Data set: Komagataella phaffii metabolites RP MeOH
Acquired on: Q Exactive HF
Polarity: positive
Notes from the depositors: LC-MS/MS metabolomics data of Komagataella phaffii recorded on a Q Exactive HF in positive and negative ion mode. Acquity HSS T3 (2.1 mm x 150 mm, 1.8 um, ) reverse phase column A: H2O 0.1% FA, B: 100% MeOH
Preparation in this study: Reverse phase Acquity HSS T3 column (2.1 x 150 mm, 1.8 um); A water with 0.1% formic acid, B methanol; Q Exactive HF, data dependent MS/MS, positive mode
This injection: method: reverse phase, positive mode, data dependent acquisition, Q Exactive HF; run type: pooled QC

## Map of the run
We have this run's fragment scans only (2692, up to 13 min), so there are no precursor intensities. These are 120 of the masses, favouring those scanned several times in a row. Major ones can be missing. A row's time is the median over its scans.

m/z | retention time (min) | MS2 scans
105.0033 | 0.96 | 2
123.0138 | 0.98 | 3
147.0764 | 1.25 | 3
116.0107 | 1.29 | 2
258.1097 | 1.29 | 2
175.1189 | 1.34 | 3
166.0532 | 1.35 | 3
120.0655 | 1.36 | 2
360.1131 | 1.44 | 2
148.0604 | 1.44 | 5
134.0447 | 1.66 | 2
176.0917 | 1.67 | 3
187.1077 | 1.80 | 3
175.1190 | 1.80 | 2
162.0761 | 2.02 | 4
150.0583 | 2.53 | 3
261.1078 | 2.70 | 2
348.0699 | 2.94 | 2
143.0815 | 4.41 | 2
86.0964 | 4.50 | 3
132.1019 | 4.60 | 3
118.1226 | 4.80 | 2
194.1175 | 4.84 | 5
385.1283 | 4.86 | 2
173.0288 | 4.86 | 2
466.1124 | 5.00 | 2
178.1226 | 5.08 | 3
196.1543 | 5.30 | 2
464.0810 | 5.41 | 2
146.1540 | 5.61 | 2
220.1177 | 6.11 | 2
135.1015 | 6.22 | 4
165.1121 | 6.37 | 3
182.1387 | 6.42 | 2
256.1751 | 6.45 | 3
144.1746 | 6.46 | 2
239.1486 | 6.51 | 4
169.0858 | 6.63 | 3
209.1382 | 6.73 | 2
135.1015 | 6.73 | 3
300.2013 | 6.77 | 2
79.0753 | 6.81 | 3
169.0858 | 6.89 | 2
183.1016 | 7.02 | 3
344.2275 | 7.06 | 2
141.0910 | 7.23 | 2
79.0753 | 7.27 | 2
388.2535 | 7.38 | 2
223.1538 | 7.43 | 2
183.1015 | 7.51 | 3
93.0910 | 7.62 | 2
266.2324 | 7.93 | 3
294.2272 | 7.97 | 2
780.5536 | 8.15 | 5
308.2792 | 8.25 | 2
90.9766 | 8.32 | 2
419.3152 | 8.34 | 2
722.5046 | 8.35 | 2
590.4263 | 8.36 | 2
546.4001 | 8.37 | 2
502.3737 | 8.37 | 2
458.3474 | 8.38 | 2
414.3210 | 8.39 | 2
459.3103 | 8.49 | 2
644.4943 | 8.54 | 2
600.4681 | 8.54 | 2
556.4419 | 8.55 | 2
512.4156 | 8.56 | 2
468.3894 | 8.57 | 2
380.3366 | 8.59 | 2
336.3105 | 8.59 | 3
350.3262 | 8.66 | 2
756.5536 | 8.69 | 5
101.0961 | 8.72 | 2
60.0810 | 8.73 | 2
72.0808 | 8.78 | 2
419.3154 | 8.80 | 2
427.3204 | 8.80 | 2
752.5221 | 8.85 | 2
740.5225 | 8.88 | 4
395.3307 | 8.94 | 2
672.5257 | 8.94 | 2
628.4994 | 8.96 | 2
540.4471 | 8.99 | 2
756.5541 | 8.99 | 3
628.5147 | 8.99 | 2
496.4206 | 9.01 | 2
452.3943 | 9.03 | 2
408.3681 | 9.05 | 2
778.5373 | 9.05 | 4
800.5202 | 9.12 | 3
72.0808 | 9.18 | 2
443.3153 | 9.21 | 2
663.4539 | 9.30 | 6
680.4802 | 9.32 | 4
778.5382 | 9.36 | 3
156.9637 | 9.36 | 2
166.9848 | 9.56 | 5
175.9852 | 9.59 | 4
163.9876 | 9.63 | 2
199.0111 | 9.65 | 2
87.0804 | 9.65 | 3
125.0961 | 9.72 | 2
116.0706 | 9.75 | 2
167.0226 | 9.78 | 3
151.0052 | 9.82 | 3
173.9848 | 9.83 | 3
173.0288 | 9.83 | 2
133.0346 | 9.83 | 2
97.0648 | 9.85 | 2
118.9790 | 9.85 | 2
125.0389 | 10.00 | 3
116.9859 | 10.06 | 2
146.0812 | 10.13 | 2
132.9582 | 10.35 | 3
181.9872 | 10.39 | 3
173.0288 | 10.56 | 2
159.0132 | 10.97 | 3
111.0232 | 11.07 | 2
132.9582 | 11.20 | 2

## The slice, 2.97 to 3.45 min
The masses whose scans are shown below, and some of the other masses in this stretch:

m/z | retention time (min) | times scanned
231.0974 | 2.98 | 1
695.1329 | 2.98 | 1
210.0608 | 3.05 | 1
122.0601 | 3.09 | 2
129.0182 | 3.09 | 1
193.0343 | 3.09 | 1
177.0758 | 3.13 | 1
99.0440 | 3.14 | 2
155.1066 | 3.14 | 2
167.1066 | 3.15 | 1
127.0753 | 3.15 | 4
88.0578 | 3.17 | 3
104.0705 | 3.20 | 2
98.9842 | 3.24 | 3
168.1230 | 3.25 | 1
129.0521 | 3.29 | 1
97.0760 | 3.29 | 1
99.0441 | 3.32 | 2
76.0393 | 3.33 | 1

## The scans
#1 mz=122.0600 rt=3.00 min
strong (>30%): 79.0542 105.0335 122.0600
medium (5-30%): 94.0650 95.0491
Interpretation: Ion formula C7H8NO+; adduct and structure open. Class: Benzene and substituted derivatives.
Peak formulas, by exact mass:
- 122.0600: C7H8NO+ precursor
- 105.0335: C7H5O+ (loss of NH3)
- 95.0491: C6H7O+ (loss of HCN)
- 94.0650: C6H8N+ (loss of CO)
- 79.0542: C6H7+ (loss of HNCO)

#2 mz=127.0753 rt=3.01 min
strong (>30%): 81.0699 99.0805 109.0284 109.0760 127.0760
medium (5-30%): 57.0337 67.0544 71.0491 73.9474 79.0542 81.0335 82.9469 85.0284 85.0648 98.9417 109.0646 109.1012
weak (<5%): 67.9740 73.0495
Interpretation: Likely formula C7H10O2 ([M+H]+, ion C7H11O2+).
Candidates for C7H10O2 [M+H]+, with the chance of each:
- CC1CC(C)C(=O)C1=O: 0.09
- 2-oxohept-3-enal, CCCC=CC(=O)C=O: 0.07
- 4-propyl-2H-furan-5-one, CCCC1=CCOC1=O: 0.06
- 6-hydroxy-2-methylhexa-2,4-dienal, CC(C=O)=CC=CCO: 0.04
- not listed: 0.74
Peak formulas, by exact mass:
- 127.0760: C7H11O2+ precursor
- 109.0646: C7H9O+ (loss of H2O)
- 99.0805: C6H11O+ (loss of CO)
- 85.0648: C5H9O+ (loss of C2H2O)
- 85.0284: C4H5O2+ (loss of C3H6)
- 81.0699: C6H9+ (loss of CH2O2)
- 81.0335: C5H5O+ (loss of C2H6O)
- 79.0542: C6H7+ (loss of CH4O2)
- 71.0491: C4H7O+ (loss of C3H4O)
- 67.0544: C5H7+ (loss of C2H4O2)
- 57.0337: C3H5O+ (loss of C4H6O)

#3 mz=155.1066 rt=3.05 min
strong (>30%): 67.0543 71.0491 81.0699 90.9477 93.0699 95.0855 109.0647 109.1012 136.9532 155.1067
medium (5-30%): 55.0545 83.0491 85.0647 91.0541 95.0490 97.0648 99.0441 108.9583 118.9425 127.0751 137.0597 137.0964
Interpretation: Likely formula C9H14O2 ([M+H]+, ion C9H15O2+).
Peak formulas, by exact mass:
- 155.1067: C9H15O2+ precursor
- 137.0964: C9H13O+ (loss of H2O)
- 127.0751: C7H11O2+ (loss of C2H4)
- 109.1012: C8H13+ (loss of CH2O2)
- 109.0647: C7H9O+ (loss of C2H6O)
- 99.0441: C5H7O2+ (loss of C4H8)
- 97.0648: C6H9O+ (loss of C3H6O)
- 95.0855: C7H11+ (loss of C2H4O2)
- 95.0490: C6H7O+ (loss of C3H8O)
- 93.0699: C7H9+ (loss of C2H6O2)
- 91.0541: C7H7+
- 85.0647: C5H9O+ (loss of C4H6O)
- 83.0491: C5H7O+ (loss of C4H8O)
- 81.0699: C6H9+ (loss of C3H6O2)
- 71.0491: C4H7O+ (loss of C5H8O)
- 67.0543: C5H7+ (loss of C4H8O2)
- 55.0545: C4H7+

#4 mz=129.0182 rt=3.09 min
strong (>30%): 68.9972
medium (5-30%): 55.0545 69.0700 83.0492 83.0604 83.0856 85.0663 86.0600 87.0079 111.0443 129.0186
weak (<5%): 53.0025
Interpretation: Ion formula C5H5O4+; adduct and structure open. Possibly formed in the source.
Peak formulas, by exact mass:
- 129.0186: C5H5O4+ precursor
- 87.0079: C3H3O3+ (loss of C2H2O)
- 68.9972: C3HO2+ (loss of C2H4O2)
- 53.0025: C3HO+ (loss of C2H4O3)

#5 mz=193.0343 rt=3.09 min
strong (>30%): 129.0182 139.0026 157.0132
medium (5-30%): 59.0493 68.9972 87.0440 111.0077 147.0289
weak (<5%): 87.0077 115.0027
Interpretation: [M+H]+, C6H8O7, O=C(O)CC(O)(CC(=O)O)C(=O)O, Citric acid [level 2]. (Organic acids and derivatives > Carboxylic acids and derivatives).
Peak formulas, by exact mass:
- 157.0132: C6H5O5+ (loss of 2 H2O)
- 147.0289: C5H7O5+ (loss of CH2O2)
- 129.0182: C5H5O4+ (loss of CH2O2 + H2O)
- 115.0027: C4H3O4+ (loss of C2H6O3)
- 111.0077: C5H3O3+
- 68.9972: C3HO2+

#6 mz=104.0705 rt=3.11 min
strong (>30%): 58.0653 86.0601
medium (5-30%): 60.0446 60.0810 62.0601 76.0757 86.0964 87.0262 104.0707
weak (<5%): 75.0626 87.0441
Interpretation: Likely formula C4H9NO2 ([M+H]+, ion C4H10NO2+).
Peak formulas, by exact mass:
- 104.0707: C4H10NO2+ precursor
- 87.0441: C4H7O2+ (loss of NH3)
- 86.0601: C4H8NO+ (loss of H2O)
- 76.0757: C3H10NO+ (loss of CO)
- 62.0601: C2H8NO+ (loss of C2H2O)
- 60.0810: C3H10N+ (loss of CO2)
- 60.0446: C2H6NO+ (loss of C2H4O)
- 58.0653: C3H8N+ (loss of CH2O2)

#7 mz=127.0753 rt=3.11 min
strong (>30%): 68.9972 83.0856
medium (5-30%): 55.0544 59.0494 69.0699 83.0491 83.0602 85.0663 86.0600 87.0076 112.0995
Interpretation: Ion formula C7H11O2+; adduct and structure open.
Peak formulas, by exact mass:
- 83.0856: C6H11+ (loss of CO2)
- 83.0491: C5H7O+ (loss of C2H4O)
- 69.0699: C5H9+ (loss of C2H2O2)
- 68.9972: C3HO2+ (loss of C4H10)
- 59.0494: C3H7O+ (loss of C4H4O)
- 55.0544: C4H7+ (loss of C3H4O2)

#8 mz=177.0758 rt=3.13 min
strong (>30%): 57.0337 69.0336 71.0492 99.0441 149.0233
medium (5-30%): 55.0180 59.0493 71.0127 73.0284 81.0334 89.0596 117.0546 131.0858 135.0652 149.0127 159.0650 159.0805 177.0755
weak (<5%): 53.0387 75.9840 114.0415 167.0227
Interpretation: Ion formula C7H13O5+; adduct and structure open.
Peak formulas, by exact mass:
- 177.0755: C7H13O5+ precursor
- 159.0650: C7H11O4+ (loss of H2O)
- 135.0652: C5H11O4+ (loss of C2H2O)
- 117.0546: C5H9O3+ (loss of C2H4O2)
- 99.0441: C5H7O2+ (loss of C2H6O3)
- 89.0596: C4H9O2+ (loss of C3H4O3)
- 81.0334: C5H5O+
- 73.0284: C3H5O2+
- 71.0492: C4H7O+
- 71.0127: C3H3O2+
- 69.0336: C4H5O+
- 59.0493: C3H7O+
- 57.0337: C3H5O+
- 55.0180: C3H3O+
- 53.0387: C4H5+

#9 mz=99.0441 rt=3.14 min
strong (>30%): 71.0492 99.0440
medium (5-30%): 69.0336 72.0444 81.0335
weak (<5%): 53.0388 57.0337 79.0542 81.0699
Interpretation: Ion formula C5H7O2+; adduct and structure open.
Peak formulas, by exact mass:
- 99.0440: C5H7O2+ precursor
- 81.0335: C5H5O+ (loss of H2O)
- 71.0492: C4H7O+ (loss of CO)
- 69.0336: C4H5O+ (loss of CH2O)

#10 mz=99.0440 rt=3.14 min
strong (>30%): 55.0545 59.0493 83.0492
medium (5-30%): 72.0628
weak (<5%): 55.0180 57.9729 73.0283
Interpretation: Ion formula C5H7O2+; adduct and structure open.
Peak formulas, by exact mass:
- 73.0283: C3H5O2+ (loss of C2H2)
- 55.0545: C4H7+ (loss of CO2)
- 55.0180: C3H3O+ (loss of C2H4O)

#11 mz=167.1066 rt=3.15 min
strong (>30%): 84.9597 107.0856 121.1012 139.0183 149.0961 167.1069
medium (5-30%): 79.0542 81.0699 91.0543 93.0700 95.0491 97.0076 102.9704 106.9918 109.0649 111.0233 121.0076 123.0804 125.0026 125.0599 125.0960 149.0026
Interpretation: Ion formula C10H15O2+; adduct and structure open.
Peak formulas, by exact mass:
- 167.1069: C10H15O2+ precursor
- 149.0961: C10H13O+ (loss of H2O)
- 125.0960: C8H13O+ (loss of C2H2O)
- 125.0599: C7H9O2+ (loss of C3H6)
- 123.0804: C8H11O+ (loss of C2H4O)
- 121.1012: C9H13+ (loss of CH2O2)
- 109.0649: C7H9O+ (loss of C3H6O)
- 107.0856: C8H11+ (loss of C2H4O2)
- 95.0491: C6H7O+ (loss of C4H8O)
- 93.0700: C7H9+ (loss of C3H6O2)
- 91.0543: C7H7+ (loss of C3H8O2)
- 81.0699: C6H9+ (loss of C4H6O2)
- 79.0542: C6H7+ (loss of C4H8O2)

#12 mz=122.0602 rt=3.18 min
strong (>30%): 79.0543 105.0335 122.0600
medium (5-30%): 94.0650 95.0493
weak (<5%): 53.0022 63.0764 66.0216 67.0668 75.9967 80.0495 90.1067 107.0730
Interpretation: Ion formula C7H8NO+; adduct and structure open.
Peak formulas, by exact mass:
- 122.0600: C7H8NO+ precursor
- 105.0335: C7H5O+ (loss of NH3)
- 95.0493: C6H7O+ (loss of HCN)
- 94.0650: C6H8N+ (loss of CO)
- 80.0495: C5H6N+ (loss of C2H2O)
- 79.0543: C6H7+ (loss of HNCO)

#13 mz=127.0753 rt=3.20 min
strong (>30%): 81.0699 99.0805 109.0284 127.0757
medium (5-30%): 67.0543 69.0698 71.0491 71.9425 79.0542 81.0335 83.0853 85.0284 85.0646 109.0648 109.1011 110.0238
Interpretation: Ion formula C7H11O2+; adduct and structure open.
Peak formulas, by exact mass:
- 127.0757: C7H11O2+ precursor
- 109.0648: C7H9O+ (loss of H2O)
- 99.0805: C6H11O+ (loss of CO)
- 85.0646: C5H9O+ (loss of C2H2O)
- 85.0284: C4H5O2+ (loss of C3H6)
- 83.0853: C6H11+ (loss of CO2)
- 81.0699: C6H9+ (loss of CH2O2)
- 81.0335: C5H5O+ (loss of C2H6O)
- 79.0542: C6H7+ (loss of CH4O2)
- 71.0491: C4H7O+ (loss of C3H4O)
- 69.0698: C5H9+ (loss of C2H2O2)
- 67.0543: C5H7+ (loss of C2H4O2)

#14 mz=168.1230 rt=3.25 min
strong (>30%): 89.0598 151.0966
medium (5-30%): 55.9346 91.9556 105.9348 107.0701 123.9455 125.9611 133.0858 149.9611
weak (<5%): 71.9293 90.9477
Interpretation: Likely formula C6H14O4 ([M+NH4]+, ion C6H18NO4+). Class: Organooxygen compounds.
Candidates for C6H14O4 [M+NH4]+, with the chance of each:
- Triethylene glycol, OCCOCCOCCO: 0.50
- not listed: 0.50
Peak formulas, by exact mass:
- 151.0966: C6H15O4+ (loss of NH3)
- 133.0858: C6H13O3+ (loss of H2O + NH3)
- 107.0701: C4H11O3+ (loss of C2H7NO)
- 89.0598: C4H9O2+

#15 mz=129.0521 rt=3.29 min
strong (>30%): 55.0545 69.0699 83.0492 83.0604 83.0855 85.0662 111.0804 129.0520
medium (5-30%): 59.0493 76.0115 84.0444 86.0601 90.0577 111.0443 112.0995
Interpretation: Tentative composition C4H10NaO3+.

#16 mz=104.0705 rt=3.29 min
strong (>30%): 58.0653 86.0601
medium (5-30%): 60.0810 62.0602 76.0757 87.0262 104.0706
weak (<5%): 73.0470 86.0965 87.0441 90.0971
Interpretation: Likely formula C4H9NO2 ([M+H]+, ion C4H10NO2+).
Peak formulas, by exact mass:
- 104.0706: C4H10NO2+ precursor
- 87.0441: C4H7O2+ (loss of NH3)
- 86.0601: C4H8NO+ (loss of H2O)
- 76.0757: C3H10NO+ (loss of CO)
- 62.0602: C2H8NO+ (loss of C2H2O)
- 60.0810: C3H10N+ (loss of CO2)
- 58.0653: C3H8N+ (loss of CH2O2)

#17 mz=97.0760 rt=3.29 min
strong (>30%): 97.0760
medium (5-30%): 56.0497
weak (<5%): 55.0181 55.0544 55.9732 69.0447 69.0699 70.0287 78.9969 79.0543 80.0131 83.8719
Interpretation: Tentative composition C5H9N2+. This spectrum alone may not be enough to confirm it.
Peak formulas, by exact mass:
- 97.0760: C5H9N2+ precursor
- 69.0447: C3H5N2+ (loss of C2H4)
- 56.0497: C3H6N+ (loss of C2H3N)
- 55.0544: C4H7+ (loss of CH2N2)

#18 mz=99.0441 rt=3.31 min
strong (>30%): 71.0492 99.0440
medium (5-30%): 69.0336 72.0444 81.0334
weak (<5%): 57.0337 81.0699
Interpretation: Ion formula C5H7O2+; adduct and structure open.
Peak formulas, by exact mass:
- 99.0440: C5H7O2+ precursor
- 81.0334: C5H5O+ (loss of H2O)
- 71.0492: C4H7O+ (loss of CO)
- 69.0336: C4H5O+ (loss of CH2O)
- 57.0337: C3H5O+ (loss of C2H2O)

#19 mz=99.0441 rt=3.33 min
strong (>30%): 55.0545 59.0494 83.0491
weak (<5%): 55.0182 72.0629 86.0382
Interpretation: Ion formula C5H7O2+; adduct and structure open.
Peak formulas, by exact mass:
- 55.0545: C4H7+ (loss of CO2)
- 55.0182: C3H3O+ (loss of C2H4O)

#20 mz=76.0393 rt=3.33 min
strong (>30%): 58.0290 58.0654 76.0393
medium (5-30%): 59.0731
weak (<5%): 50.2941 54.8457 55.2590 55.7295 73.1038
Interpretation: Likely formula C2H5NO2 ([M+H]+, ion C2H6NO2+).

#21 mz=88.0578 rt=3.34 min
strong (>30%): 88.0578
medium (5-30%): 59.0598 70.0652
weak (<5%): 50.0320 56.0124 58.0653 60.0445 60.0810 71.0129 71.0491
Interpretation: No confident match or formula.

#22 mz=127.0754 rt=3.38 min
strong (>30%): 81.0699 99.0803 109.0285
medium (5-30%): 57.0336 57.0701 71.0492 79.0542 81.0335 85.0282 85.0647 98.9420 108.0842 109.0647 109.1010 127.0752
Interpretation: Ion formula C7H11O2+; adduct and structure open.
Peak formulas, by exact mass:
- 127.0752: C7H11O2+ precursor
- 109.0647: C7H9O+ (loss of H2O)
- 99.0803: C6H11O+ (loss of CO)
- 85.0647: C5H9O+ (loss of C2H2O)
- 85.0282: C4H5O2+ (loss of C3H6)
- 81.0699: C6H9+ (loss of CH2O2)
- 81.0335: C5H5O+ (loss of C2H6O)
- 79.0542: C6H7+ (loss of CH4O2)
- 71.0492: C4H7O+ (loss of C3H4O)
- 57.0701: C4H9+ (loss of C3H2O2)
- 57.0336: C3H5O+ (loss of C4H6O)

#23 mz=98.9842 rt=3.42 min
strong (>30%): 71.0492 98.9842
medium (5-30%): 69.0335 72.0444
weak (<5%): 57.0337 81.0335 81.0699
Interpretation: No annotation.

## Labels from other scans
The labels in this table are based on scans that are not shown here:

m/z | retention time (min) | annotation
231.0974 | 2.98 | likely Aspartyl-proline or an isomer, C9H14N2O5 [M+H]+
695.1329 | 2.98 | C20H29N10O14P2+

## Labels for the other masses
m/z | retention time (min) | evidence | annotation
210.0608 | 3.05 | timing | probably [M+NH4]+ of the molecule that gives 193.0343 (putatively Citric acid)
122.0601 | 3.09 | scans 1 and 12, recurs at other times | C7H8NO+ (perhaps background, or a peak's tail)
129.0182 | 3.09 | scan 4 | probably C5H5O4+
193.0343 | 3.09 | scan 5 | putatively Citric acid, C6H8O7 [M+H]+
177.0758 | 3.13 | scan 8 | C7H13O5+
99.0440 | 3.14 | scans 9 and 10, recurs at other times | C5H7O2+ (perhaps background, or a peak's tail)
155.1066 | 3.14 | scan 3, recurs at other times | probably C9H14O2 [M+H]+ (perhaps background, or a peak's tail)
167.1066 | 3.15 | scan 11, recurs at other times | C10H15O2+ (perhaps background, or a peak's tail)
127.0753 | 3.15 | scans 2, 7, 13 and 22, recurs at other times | probably C7H10O2 [M+H]+ (perhaps background, or a peak's tail)
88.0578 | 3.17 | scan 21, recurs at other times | no label (perhaps background, or a peak's tail)
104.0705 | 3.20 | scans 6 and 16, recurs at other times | probably C4H9NO2 [M+H]+ (perhaps background, or a peak's tail)
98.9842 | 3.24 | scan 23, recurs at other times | no label (perhaps background, or a peak's tail)
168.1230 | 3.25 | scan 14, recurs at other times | probably C6H14O4 [M+NH4]+ (perhaps background, or a peak's tail)
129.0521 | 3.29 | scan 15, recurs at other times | tentatively C4H10NaO3+ (perhaps background, or a peak's tail)
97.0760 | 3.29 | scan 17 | tentatively C5H9N2+
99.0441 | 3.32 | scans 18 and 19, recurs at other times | C5H7O2+ (perhaps background, or a peak's tail)
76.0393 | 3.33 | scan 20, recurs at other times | probably C2H5NO2 [M+H]+ (perhaps background, or a peak's tail)

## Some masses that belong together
- At 3.09 min, 2 masses probably come from one molecule, putatively Citric acid (C6H8O7): 193.0343 [M+H]+ and 210.0608 [M+NH4]+.